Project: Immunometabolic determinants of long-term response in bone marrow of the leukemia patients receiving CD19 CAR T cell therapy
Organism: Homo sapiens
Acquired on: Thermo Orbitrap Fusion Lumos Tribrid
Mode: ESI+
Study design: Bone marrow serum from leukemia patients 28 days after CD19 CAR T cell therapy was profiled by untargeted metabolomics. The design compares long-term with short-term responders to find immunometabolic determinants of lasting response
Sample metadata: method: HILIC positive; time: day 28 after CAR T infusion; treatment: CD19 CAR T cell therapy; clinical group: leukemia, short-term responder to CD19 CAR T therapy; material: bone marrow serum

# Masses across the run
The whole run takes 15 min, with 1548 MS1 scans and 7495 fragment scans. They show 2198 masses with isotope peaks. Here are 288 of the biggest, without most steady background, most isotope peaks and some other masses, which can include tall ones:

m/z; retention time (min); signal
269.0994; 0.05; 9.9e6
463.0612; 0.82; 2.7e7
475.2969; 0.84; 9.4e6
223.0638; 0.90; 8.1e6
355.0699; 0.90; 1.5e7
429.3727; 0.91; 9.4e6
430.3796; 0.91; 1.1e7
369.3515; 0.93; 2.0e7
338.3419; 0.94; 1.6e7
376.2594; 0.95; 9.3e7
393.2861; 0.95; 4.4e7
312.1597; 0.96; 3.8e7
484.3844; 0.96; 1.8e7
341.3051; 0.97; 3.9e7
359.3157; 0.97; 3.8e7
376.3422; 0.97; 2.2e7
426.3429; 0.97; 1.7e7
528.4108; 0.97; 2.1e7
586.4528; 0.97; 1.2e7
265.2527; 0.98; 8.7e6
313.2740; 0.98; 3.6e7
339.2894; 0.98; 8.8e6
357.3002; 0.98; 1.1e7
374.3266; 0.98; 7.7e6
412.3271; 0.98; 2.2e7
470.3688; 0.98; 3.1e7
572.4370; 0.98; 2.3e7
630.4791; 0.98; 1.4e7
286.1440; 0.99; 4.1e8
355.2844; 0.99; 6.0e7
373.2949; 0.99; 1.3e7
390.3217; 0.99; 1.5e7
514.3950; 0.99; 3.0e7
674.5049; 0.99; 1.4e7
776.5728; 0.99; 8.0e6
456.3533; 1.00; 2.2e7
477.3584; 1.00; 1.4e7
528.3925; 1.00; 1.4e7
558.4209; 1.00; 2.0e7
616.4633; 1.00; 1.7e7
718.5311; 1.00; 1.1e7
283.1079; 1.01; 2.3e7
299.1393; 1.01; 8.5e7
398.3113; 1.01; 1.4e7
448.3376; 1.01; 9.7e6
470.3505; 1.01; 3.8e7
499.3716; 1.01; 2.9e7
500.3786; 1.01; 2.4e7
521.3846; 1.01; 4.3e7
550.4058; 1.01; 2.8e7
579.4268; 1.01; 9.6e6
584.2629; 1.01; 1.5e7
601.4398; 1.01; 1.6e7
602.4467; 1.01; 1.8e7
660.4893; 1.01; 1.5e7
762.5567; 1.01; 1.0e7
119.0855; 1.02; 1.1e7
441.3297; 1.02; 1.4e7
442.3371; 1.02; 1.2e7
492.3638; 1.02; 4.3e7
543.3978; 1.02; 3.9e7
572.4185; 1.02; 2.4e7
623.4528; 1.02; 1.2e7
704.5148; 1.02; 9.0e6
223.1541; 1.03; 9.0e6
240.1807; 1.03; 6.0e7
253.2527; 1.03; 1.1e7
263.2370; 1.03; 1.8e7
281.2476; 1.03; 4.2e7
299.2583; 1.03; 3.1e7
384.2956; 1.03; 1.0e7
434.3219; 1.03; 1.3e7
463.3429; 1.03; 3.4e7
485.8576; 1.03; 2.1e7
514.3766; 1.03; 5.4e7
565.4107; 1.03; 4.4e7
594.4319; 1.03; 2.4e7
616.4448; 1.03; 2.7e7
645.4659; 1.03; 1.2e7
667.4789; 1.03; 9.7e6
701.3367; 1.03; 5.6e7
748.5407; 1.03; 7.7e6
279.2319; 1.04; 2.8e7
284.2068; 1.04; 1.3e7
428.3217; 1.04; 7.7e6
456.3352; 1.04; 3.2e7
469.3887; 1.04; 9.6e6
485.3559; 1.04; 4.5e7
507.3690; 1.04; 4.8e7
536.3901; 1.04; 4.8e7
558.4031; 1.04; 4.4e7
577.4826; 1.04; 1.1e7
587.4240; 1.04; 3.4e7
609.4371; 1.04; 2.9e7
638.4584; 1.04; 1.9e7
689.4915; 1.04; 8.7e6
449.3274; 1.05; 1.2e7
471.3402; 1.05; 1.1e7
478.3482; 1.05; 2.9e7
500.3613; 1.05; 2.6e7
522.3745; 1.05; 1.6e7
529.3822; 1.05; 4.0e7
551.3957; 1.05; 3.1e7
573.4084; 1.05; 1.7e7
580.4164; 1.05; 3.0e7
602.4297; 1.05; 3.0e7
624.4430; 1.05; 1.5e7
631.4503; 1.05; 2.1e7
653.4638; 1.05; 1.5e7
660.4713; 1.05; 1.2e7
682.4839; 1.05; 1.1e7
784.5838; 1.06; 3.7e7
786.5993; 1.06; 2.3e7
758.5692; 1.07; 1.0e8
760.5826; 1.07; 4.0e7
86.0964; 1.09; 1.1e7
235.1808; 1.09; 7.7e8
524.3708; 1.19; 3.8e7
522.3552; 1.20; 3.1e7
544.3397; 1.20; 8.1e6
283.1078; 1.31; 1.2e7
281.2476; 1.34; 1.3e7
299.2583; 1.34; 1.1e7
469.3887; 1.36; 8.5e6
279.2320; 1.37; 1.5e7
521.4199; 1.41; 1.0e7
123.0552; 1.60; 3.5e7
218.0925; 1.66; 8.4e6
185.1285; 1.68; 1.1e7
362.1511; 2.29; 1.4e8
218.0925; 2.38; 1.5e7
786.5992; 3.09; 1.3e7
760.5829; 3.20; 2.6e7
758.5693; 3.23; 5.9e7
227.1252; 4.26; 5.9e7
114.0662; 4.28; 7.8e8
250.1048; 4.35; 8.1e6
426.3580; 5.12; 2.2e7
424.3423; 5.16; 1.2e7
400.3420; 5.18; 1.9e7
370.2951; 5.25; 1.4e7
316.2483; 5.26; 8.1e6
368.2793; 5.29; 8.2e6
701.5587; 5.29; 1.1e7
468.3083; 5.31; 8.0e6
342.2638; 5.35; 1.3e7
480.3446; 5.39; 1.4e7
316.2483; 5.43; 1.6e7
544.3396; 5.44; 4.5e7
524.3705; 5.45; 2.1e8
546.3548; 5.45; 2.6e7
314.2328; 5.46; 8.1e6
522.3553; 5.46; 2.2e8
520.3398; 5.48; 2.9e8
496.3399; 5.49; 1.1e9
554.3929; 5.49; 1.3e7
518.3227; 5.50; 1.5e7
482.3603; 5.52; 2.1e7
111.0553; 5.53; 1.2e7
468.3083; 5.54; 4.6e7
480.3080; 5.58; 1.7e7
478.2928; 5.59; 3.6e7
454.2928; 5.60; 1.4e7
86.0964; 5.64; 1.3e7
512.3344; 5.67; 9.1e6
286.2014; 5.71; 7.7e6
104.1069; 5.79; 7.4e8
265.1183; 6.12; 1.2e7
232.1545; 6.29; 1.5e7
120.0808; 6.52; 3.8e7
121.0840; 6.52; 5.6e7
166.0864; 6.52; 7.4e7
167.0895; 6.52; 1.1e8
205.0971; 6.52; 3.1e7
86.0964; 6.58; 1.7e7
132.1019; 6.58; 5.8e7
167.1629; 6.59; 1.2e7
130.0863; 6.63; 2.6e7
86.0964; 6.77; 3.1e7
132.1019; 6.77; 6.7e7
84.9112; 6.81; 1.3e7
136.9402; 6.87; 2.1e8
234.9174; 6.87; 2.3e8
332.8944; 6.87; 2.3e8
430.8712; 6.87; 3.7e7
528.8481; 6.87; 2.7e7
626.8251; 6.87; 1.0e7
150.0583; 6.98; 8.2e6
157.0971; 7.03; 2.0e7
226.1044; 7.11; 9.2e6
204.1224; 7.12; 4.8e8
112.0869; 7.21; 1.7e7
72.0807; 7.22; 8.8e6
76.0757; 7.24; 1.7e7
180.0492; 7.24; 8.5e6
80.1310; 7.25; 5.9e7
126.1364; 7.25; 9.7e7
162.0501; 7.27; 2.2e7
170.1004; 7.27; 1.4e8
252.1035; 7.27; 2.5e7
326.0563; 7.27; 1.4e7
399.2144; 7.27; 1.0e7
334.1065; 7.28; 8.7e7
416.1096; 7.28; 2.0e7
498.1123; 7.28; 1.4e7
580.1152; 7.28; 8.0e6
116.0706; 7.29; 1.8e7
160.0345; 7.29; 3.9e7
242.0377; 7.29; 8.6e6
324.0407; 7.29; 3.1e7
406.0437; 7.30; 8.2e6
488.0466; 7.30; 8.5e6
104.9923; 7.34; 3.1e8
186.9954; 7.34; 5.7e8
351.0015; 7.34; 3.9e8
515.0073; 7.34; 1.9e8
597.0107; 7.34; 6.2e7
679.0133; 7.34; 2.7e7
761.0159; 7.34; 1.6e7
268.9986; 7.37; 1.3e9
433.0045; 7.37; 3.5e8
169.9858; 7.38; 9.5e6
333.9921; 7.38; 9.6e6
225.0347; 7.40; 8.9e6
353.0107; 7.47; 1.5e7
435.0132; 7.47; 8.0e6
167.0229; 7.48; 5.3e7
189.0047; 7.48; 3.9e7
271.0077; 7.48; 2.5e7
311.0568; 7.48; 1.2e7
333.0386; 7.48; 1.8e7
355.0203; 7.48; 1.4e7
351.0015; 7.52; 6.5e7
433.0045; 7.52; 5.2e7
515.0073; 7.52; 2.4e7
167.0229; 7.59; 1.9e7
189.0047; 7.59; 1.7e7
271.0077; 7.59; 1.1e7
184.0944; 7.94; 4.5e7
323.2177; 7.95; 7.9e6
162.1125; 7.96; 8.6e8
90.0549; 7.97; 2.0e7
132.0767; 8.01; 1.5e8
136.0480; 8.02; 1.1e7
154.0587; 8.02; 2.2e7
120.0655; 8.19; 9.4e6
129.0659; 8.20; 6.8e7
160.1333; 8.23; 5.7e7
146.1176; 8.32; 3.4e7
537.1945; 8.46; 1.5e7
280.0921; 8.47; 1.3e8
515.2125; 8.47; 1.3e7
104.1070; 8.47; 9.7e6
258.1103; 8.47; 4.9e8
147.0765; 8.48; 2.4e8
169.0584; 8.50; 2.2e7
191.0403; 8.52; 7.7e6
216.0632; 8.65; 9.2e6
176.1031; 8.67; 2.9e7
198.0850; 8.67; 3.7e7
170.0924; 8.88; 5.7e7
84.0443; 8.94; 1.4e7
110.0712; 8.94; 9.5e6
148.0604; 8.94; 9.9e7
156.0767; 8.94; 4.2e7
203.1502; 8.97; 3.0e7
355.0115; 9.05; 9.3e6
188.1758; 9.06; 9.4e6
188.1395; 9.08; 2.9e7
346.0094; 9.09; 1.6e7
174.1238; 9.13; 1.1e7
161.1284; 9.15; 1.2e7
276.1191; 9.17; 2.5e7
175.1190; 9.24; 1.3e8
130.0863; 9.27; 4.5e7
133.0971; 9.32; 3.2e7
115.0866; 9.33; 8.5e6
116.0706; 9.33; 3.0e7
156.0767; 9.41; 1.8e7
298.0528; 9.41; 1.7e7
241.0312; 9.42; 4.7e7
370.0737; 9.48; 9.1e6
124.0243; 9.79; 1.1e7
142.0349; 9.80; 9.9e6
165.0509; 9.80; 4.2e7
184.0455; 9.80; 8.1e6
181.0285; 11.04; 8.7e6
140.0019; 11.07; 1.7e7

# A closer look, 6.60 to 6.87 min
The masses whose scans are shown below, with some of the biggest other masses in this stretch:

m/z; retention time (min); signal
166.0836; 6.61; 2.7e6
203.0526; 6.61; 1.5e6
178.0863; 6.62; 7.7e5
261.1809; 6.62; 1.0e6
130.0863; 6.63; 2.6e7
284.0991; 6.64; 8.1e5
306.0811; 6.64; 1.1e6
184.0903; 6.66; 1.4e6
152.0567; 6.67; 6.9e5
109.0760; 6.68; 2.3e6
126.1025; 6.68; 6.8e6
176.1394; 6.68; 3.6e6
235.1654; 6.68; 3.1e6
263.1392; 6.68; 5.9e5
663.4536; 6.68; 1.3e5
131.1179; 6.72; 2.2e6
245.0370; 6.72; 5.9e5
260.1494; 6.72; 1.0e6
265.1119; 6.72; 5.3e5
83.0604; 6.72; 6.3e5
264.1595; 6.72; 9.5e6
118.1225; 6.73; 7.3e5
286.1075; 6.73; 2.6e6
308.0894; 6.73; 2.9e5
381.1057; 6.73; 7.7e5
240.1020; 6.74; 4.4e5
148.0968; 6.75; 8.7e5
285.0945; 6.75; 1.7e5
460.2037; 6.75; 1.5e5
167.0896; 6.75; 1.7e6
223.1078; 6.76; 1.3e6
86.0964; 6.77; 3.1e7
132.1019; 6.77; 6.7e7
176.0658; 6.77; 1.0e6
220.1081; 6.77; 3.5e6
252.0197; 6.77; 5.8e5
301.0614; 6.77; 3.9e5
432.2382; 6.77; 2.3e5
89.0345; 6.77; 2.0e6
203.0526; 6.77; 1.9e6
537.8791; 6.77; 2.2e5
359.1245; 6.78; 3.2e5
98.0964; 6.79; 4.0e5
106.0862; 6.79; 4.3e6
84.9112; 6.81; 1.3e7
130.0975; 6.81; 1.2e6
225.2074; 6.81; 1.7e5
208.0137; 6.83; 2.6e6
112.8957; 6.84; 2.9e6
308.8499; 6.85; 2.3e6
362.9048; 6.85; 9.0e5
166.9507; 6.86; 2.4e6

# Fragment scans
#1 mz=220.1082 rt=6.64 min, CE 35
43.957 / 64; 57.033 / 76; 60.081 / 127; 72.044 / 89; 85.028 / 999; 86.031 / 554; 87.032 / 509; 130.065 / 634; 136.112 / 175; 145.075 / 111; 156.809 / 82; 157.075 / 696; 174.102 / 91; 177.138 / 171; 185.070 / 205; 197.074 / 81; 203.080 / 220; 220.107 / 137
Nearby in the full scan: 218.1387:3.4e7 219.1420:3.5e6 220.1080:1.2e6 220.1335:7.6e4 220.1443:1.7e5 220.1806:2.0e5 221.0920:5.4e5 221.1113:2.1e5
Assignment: C11H14N3O2+; most likely C11H13N3O2 as [M+H]+. No structure assigned.
Chance of each structure for C11H13N3O2 [M+H]+: 4-amino-tryptophan, Nc1cccc2[nH]cc(CC(N)C(=O)O)c12: 7%; NC(=O)C1CC2(O)c3ccccc3NC2N1: 4%; O=C(O)C1NNC2c3cccnc3CCC12: 4%; not listed: 85%
Peak assignments: 220.107 = precursor; 203.080 = C11H11N2O2+ (loss of NH3); 185.070 = C11H9N2O+ (loss of H2O + NH3); 174.102 = C10H12N3+ (loss of CH2O2); 157.075 = C10H9N2+ (loss of CH5NO2); 145.075 = C9H9N2+ (loss of C2H5NO2); 136.112 = C9H14N+ (loss of C2N2O2); 130.065 = C9H8N+ (loss of C2H6N2O2); 85.028 = C4H5O2+; 72.044 = C3H6NO+; 60.081 = C3H10N+; 57.033 = C3H5O+

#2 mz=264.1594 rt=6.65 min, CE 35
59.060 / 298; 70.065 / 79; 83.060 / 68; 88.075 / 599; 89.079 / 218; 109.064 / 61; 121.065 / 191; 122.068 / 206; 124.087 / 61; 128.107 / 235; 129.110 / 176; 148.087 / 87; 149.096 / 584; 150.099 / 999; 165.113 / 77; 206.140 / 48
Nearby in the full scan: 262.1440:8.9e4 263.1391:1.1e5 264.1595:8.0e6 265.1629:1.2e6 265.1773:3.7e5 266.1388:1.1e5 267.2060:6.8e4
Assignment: C15H22NO3+; most likely C15H21NO3 as [M+H]+. No structure assigned. Some main peaks are unassigned, so the spectrum may be mixed.

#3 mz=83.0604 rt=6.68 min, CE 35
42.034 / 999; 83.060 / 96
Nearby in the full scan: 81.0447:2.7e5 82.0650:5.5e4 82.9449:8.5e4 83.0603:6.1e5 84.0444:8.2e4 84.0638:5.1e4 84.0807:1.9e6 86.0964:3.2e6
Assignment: Composition C4H7N2+; not identified further.
Peak assignments: 83.060 = precursor; 42.034 = C2H4N+ (loss of C2H3N)

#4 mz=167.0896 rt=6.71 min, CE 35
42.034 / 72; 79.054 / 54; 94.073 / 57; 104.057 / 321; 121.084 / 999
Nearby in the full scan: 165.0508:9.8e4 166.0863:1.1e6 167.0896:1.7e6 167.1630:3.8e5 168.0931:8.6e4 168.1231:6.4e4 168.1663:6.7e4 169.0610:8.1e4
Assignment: Composition C9H12NO2+; not identified further. What was isolated is the M+1 isotope of that ion.

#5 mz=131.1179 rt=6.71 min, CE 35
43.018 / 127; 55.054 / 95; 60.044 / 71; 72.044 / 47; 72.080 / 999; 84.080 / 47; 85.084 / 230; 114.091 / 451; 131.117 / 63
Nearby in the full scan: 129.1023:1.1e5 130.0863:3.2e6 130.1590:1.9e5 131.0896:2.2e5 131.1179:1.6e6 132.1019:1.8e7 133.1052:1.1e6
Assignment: [M+H]+, C6H14N2O, CC(O)=NCCCCN, N-acetylputrescine [level 2].
Peak assignments: 131.117 = precursor; 114.091 = C6H12NO+ (loss of NH3); 72.080 = C4H10N+ (piece *CCCCN); 72.044 = C3H6NO+ (loss of C3H9N); 60.044 = C2H6NO+ (loss of C4H9N); 55.054 = C4H7+ (loss of C2H8N2O); 43.018 = C2H3O+ (loss of C4H12N2)

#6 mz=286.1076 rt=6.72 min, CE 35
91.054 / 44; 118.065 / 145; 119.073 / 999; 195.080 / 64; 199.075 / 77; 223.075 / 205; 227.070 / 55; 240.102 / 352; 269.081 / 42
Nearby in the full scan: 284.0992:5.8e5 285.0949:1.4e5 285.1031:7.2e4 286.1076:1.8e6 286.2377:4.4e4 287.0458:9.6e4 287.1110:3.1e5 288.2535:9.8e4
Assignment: C16H16NO4+; most likely C16H15NO4 as [M+H]+. No structure assigned.
Chance of each structure for C16H15NO4 [M+H]+: NC(Cc1ccc(Oc2ccc(C=O)cc2)cc1)C(=O)O (in silico): 18%; not listed: 82%
Peak assignments: 240.102 = C15H14NO2+ (loss of CH2O2); 227.070 = C14H11O3+ (loss of C2H5NO); 223.075 = C15H11O2+ (loss of CH5NO2); 199.075 = C13H11O2+ (loss of C3H5NO2); 195.080 = C14H11O+ (loss of C2H5NO3); 119.073 = C8H9N+•; 118.065 = C8H8N+; 91.054 = C7H7+

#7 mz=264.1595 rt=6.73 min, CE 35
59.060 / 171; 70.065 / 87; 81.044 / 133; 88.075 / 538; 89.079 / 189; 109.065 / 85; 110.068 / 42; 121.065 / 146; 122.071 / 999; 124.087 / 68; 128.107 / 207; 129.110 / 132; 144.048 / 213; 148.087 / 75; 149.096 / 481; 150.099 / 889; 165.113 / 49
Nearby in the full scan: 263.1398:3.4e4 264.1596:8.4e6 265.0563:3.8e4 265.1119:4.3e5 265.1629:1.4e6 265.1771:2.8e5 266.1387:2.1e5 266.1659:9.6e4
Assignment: C15H22NO3+; most likely C15H21NO3 as [M+H]+. No structure assigned. Some main peaks are unassigned, so the spectrum may be mixed.

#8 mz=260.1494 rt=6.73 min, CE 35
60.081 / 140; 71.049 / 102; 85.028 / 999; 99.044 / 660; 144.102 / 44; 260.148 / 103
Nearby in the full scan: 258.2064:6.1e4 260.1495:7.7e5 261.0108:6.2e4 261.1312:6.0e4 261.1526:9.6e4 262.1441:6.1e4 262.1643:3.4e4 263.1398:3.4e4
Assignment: Fragments are those of a acylcarnitine. Mass fits CAR 5:1;O, C12H21NO5, as [M+H]+.
Peak assignments: 260.148 = precursor; 144.102 = C7H14NO2+; 99.044 = C5H7O2+; 85.028 = C4H5O2+; 71.049 = C4H7O+; 60.081 = C3H10N+

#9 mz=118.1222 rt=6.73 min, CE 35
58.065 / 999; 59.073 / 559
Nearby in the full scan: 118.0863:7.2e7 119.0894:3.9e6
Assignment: C6H16NO+; most likely C6H15NO as [M+H]+. No structure assigned. The spectrum may be mixed.
Chance of each structure for C6H16NO [M]+: 2-methylcholine, CC(O)C[N+](C)(C)C: 12%; 3-hydroxypropyl(trimethyl)azanium, C[N+](C)(C)CCCO: 4%; not listed: 84%
Peak assignments: 58.065 = C3H8N+ (loss of C3H8O)

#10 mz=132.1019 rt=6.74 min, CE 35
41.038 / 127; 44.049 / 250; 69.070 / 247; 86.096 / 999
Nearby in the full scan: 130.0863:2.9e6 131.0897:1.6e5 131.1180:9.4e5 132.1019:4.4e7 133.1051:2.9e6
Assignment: [M+H]+ of C6H13NO2; probably Leucine, CC(C)CC(N)C(=O)O or a near isomer.
Chance of each structure for C6H13NO2 [M+H]+: Leucine, CC(C)CC(N)C(=O)O: 41%; not listed: 59%
Peak assignments: 86.096 = C5H12N+ (loss of CH2O2); 69.070 = C5H9+ (loss of CH5NO2); 44.049 = C2H6N+ (loss of C4H8O2); 41.038 = C3H5+ (loss of C3H9NO2)

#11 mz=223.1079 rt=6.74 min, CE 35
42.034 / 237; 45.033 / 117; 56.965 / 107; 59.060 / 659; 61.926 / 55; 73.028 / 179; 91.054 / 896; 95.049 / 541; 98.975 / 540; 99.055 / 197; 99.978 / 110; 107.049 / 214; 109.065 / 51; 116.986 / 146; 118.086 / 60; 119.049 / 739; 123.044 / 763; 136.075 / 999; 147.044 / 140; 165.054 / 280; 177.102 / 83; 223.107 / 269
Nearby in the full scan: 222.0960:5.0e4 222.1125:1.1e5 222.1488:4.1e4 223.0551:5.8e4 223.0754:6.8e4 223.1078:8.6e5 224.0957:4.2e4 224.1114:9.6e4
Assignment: C11H15N2O3+; most likely C11H14N2O3 as [M+H]+. No structure assigned.
Chance of each structure for C11H14N2O3 [M+H]+: CC(N)=NC(Cc1ccc(O)cc1)C(=O)O (in silico): 18%; not listed: 82%
Peak assignments: 223.107 = precursor; 177.102 = C10H13N2O+ (loss of CH2O2); 165.054 = C9H9O3+ (loss of C2H6N2); 147.044 = C9H7O2+ (loss of C2H8N2O); 136.075 = C8H10NO+ (loss of C3H5NO2); 123.044 = C7H7O2+; 119.049 = C8H7O+; 118.086 = C5H12NO2+; 109.065 = C7H9O+; 107.049 = C7H7O+; 99.055 = C4H7N2O+; 95.049 = C6H7O+; 91.054 = C7H7+; 73.028 = C3H5O2+; 59.060 = C2H7N2+; 45.033 = C2H5O+; 42.034 = C2H4N+

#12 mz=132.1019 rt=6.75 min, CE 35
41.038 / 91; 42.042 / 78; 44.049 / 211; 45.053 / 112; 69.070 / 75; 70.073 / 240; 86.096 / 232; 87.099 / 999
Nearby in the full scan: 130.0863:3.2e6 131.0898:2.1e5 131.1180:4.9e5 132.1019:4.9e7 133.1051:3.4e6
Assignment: Composition C6H14NO2+; not identified further. Some main peaks are unassigned, so the spectrum may be mixed.

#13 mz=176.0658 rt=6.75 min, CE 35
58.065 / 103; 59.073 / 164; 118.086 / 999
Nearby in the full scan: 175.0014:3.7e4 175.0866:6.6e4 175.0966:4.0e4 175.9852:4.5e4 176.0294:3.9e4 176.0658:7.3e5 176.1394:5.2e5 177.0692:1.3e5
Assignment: Comes out with scan 10, and together they fit one molecule, C6H13NO2, as [M+H]+ there and [M+2Na-H]+ here. Without that clue: Formula: undetermined. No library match.

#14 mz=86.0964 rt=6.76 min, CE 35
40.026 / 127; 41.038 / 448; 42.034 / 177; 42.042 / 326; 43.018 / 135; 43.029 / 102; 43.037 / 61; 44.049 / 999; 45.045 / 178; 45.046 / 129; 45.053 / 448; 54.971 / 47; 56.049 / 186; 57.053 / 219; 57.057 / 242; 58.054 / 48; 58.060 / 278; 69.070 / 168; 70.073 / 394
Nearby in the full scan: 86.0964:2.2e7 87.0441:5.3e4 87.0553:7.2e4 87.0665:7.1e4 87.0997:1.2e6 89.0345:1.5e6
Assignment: Elutes with scan 10, whose fragments include this mass, so it may be a piece formed before the scan. Going by this scan only: Composition C5H12N+; not identified further. May be an in-source fragment. Some main peaks are unassigned, so the spectrum may be mixed.

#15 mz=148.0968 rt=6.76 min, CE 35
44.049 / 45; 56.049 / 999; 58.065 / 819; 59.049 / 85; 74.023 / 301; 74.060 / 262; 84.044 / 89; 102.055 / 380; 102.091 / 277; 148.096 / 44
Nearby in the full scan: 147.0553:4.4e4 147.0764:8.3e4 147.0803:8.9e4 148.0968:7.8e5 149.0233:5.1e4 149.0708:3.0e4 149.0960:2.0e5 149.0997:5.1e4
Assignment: Composition C6H14NO3+; not identified further. Class: Carboxylic acids and derivatives.
Peak assignments: 148.096 = precursor; 102.091 = C5H12NO+ (loss of CH2O2); 102.055 = C4H8NO2+ (loss of C2H6O); 84.044 = C4H6NO+; 74.060 = C3H8NO+ (loss of C3H6O2); 74.023 = C2H4NO2+ (loss of C4H10O); 59.049 = C3H7O+ (loss of C3H7NO2); 58.065 = C3H8N+ (loss of C3H6O3); 56.049 = C3H6N+ (loss of C3H8O3); 44.049 = C2H6N+

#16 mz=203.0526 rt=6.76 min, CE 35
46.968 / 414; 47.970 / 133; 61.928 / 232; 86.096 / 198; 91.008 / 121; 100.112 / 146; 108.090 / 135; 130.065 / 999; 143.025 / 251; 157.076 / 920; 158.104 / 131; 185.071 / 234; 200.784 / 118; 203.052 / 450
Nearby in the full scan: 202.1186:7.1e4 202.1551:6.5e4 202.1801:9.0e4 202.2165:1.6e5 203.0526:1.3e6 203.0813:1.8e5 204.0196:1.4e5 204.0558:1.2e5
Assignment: Low-mass fragments fit 157.076 C10H9N2+, 130.065 C9H8N+. Formula: undetermined. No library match.

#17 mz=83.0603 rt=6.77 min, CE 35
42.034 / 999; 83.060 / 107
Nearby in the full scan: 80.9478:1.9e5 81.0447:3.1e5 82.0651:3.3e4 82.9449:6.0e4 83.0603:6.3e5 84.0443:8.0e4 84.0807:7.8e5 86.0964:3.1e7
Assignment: Composition C4H7N2+; not identified further.
Peak assignments: 83.060 = precursor; 42.034 = C2H4N+ (loss of C2H3N)

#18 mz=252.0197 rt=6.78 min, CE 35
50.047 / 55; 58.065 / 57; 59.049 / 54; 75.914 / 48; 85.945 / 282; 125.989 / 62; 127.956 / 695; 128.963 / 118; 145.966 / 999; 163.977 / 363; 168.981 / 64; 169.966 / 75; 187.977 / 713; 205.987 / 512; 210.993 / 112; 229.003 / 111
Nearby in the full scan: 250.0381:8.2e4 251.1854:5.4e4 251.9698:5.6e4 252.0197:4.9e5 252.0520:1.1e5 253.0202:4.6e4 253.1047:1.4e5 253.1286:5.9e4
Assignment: Likely inorganic or metal-containing ion.

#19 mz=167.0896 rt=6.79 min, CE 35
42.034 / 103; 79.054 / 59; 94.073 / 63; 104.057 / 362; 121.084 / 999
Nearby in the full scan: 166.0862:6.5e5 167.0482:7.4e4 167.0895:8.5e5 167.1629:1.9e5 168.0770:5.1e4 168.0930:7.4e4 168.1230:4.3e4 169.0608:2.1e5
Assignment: Composition C9H12NO2+; not identified further. What was isolated is the M+1 isotope of that ion.

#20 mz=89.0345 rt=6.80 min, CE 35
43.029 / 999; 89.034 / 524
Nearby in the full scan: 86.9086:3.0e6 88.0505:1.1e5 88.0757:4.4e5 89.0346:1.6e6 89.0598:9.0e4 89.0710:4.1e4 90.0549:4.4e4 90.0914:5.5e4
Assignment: C2H5N2O2+; most likely C2H4N2O2 as [M+H]+. No structure assigned.

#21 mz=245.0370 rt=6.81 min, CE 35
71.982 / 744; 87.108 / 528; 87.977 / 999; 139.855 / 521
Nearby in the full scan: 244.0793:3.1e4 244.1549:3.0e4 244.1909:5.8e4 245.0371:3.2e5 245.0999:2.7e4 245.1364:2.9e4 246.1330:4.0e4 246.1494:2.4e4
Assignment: Likely inorganic or metal-containing ion.

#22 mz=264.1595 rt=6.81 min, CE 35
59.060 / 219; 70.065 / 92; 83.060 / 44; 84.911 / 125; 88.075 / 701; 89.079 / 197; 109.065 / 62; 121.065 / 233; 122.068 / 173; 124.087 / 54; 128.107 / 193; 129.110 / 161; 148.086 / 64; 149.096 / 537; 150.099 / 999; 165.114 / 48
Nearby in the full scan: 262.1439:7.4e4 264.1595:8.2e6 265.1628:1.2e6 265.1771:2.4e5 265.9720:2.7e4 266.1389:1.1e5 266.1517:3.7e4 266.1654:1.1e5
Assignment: C15H22NO3+; most likely C15H21NO3 as [M+H]+. No structure assigned. Some main peaks are unassigned, so the spectrum may be mixed.

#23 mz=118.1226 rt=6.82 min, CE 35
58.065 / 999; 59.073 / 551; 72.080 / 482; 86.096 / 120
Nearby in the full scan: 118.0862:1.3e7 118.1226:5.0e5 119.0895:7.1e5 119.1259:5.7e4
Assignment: C6H16NO+; most likely C6H15NO as [M+H]+. No structure assigned. The spectrum may be mixed.
Chance of each structure for C6H16NO [M]+: 2-methylcholine, CC(O)C[N+](C)(C)C: 12%; 3-hydroxypropyl(trimethyl)azanium, C[N+](C)(C)CCCO: 4%; not listed: 84%
Peak assignments: 86.096 = C5H12N+ (loss of CH4O); 72.080 = C4H10N+ (loss of C2H6O); 58.065 = C3H8N+ (loss of C3H8O)

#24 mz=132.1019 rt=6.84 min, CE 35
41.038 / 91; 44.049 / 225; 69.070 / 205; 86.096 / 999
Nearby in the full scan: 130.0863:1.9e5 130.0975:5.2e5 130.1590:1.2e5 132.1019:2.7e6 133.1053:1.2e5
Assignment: [M+H]+ of C6H13NO2; probably Leucine, CC(C)CC(N)C(=O)O or a near isomer.
Chance of each structure for C6H13NO2 [M+H]+: Leucine, CC(C)CC(N)C(=O)O: 41%; not listed: 59%
Peak assignments: 86.096 = C5H12N+ (loss of CH2O2); 69.070 = C5H9+ (loss of CH5NO2); 44.049 = C2H6N+ (loss of C4H8O2); 41.038 = C3H5+ (loss of C3H9NO2)

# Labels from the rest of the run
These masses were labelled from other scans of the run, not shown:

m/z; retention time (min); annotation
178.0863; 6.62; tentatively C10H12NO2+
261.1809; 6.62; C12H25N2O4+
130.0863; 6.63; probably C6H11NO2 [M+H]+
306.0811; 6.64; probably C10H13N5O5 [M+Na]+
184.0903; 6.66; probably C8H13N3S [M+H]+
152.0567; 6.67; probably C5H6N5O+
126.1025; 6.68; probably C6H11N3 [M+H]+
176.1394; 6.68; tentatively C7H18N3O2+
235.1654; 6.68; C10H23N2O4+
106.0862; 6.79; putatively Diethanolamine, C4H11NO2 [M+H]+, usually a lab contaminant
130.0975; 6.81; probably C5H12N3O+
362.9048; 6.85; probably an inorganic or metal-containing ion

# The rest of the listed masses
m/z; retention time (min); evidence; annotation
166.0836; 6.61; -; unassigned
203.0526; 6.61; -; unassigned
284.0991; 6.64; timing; probably [M+H]+ of the molecule that gives 306.0811 (C10H13N5O5)
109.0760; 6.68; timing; probably [M+H-NH3]+ of the molecule that gives 126.1025 (C6H11N3)
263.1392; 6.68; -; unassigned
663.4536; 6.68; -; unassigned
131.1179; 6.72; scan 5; putatively N-acetylputrescine, C6H14N2O [M+H]+
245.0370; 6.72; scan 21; probably an inorganic or metal-containing ion
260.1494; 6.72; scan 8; CAR 5:1;O, C12H21NO5 [M+H]+
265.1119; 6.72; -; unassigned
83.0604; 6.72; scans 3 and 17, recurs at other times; C4H7N2+ (perhaps background, or a peak's tail)
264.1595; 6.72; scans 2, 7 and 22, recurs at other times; probably C15H21NO3 [M+H]+ (the spectrum may be mixed) (perhaps background, or a peak's tail)
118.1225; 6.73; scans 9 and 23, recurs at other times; probably C6H15NO [M+H]+ (the spectrum may be mixed) (perhaps background, or a peak's tail)
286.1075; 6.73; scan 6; probably C16H15NO4 [M+H]+
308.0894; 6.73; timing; probably [M+Na]+ of the molecule that gives 286.1075 (C16H15NO4)
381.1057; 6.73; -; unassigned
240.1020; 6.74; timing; probably an in-source fragment of the molecule that gives 286.1075 (C16H15NO4)
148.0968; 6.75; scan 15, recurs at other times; C6H14NO3+ (perhaps background, or a peak's tail)
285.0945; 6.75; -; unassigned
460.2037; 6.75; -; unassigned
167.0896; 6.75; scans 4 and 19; perhaps an isotope peak of C9H12NO2+
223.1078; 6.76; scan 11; probably C11H14N2O3 [M+H]+
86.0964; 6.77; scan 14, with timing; C5H12N+, probably an in-source fragment of the molecule that gives 132.1019 (likely Leucine or an isomer)
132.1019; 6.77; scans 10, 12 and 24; likely Leucine or an isomer, C6H13NO2 [M+H]+
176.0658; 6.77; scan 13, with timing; probably [M+2Na-H]+ of the molecule that gives 132.1019 (likely Leucine or an isomer)
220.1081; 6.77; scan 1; probably C11H13N3O2 [M+H]+
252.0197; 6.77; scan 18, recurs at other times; probably an inorganic or metal-containing ion (perhaps background, or a peak's tail)
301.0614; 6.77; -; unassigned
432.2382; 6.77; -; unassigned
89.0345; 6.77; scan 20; probably C2H4N2O2 [M+H]+
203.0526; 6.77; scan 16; unassigned
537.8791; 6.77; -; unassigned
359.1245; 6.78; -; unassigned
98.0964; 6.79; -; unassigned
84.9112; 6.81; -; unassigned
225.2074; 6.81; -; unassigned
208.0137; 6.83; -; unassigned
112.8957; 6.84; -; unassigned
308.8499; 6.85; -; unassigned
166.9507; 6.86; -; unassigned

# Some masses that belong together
- At 6.64 min, 2 masses probably come from one molecule, C10H13N5O5: 306.0811 [M+Na]+ and 284.0991 [M+H]+.
- At 6.68 min, 2 masses probably come from one molecule, C6H11N3: 126.1025 [M+H]+ and 109.0760 [M+H-NH3]+.
- At 6.73 min, 3 masses probably come from one molecule, C16H15NO4: 286.1075 [M+H]+, 308.0894 [M+Na]+ and 240.1020 fragment.
- At 6.77 min, 3 masses probably come from one molecule, likely Leucine or an isomer (C6H13NO2): 132.1019 [M+H]+, 176.0658 [M+2Na-H]+ and 86.0964 fragment.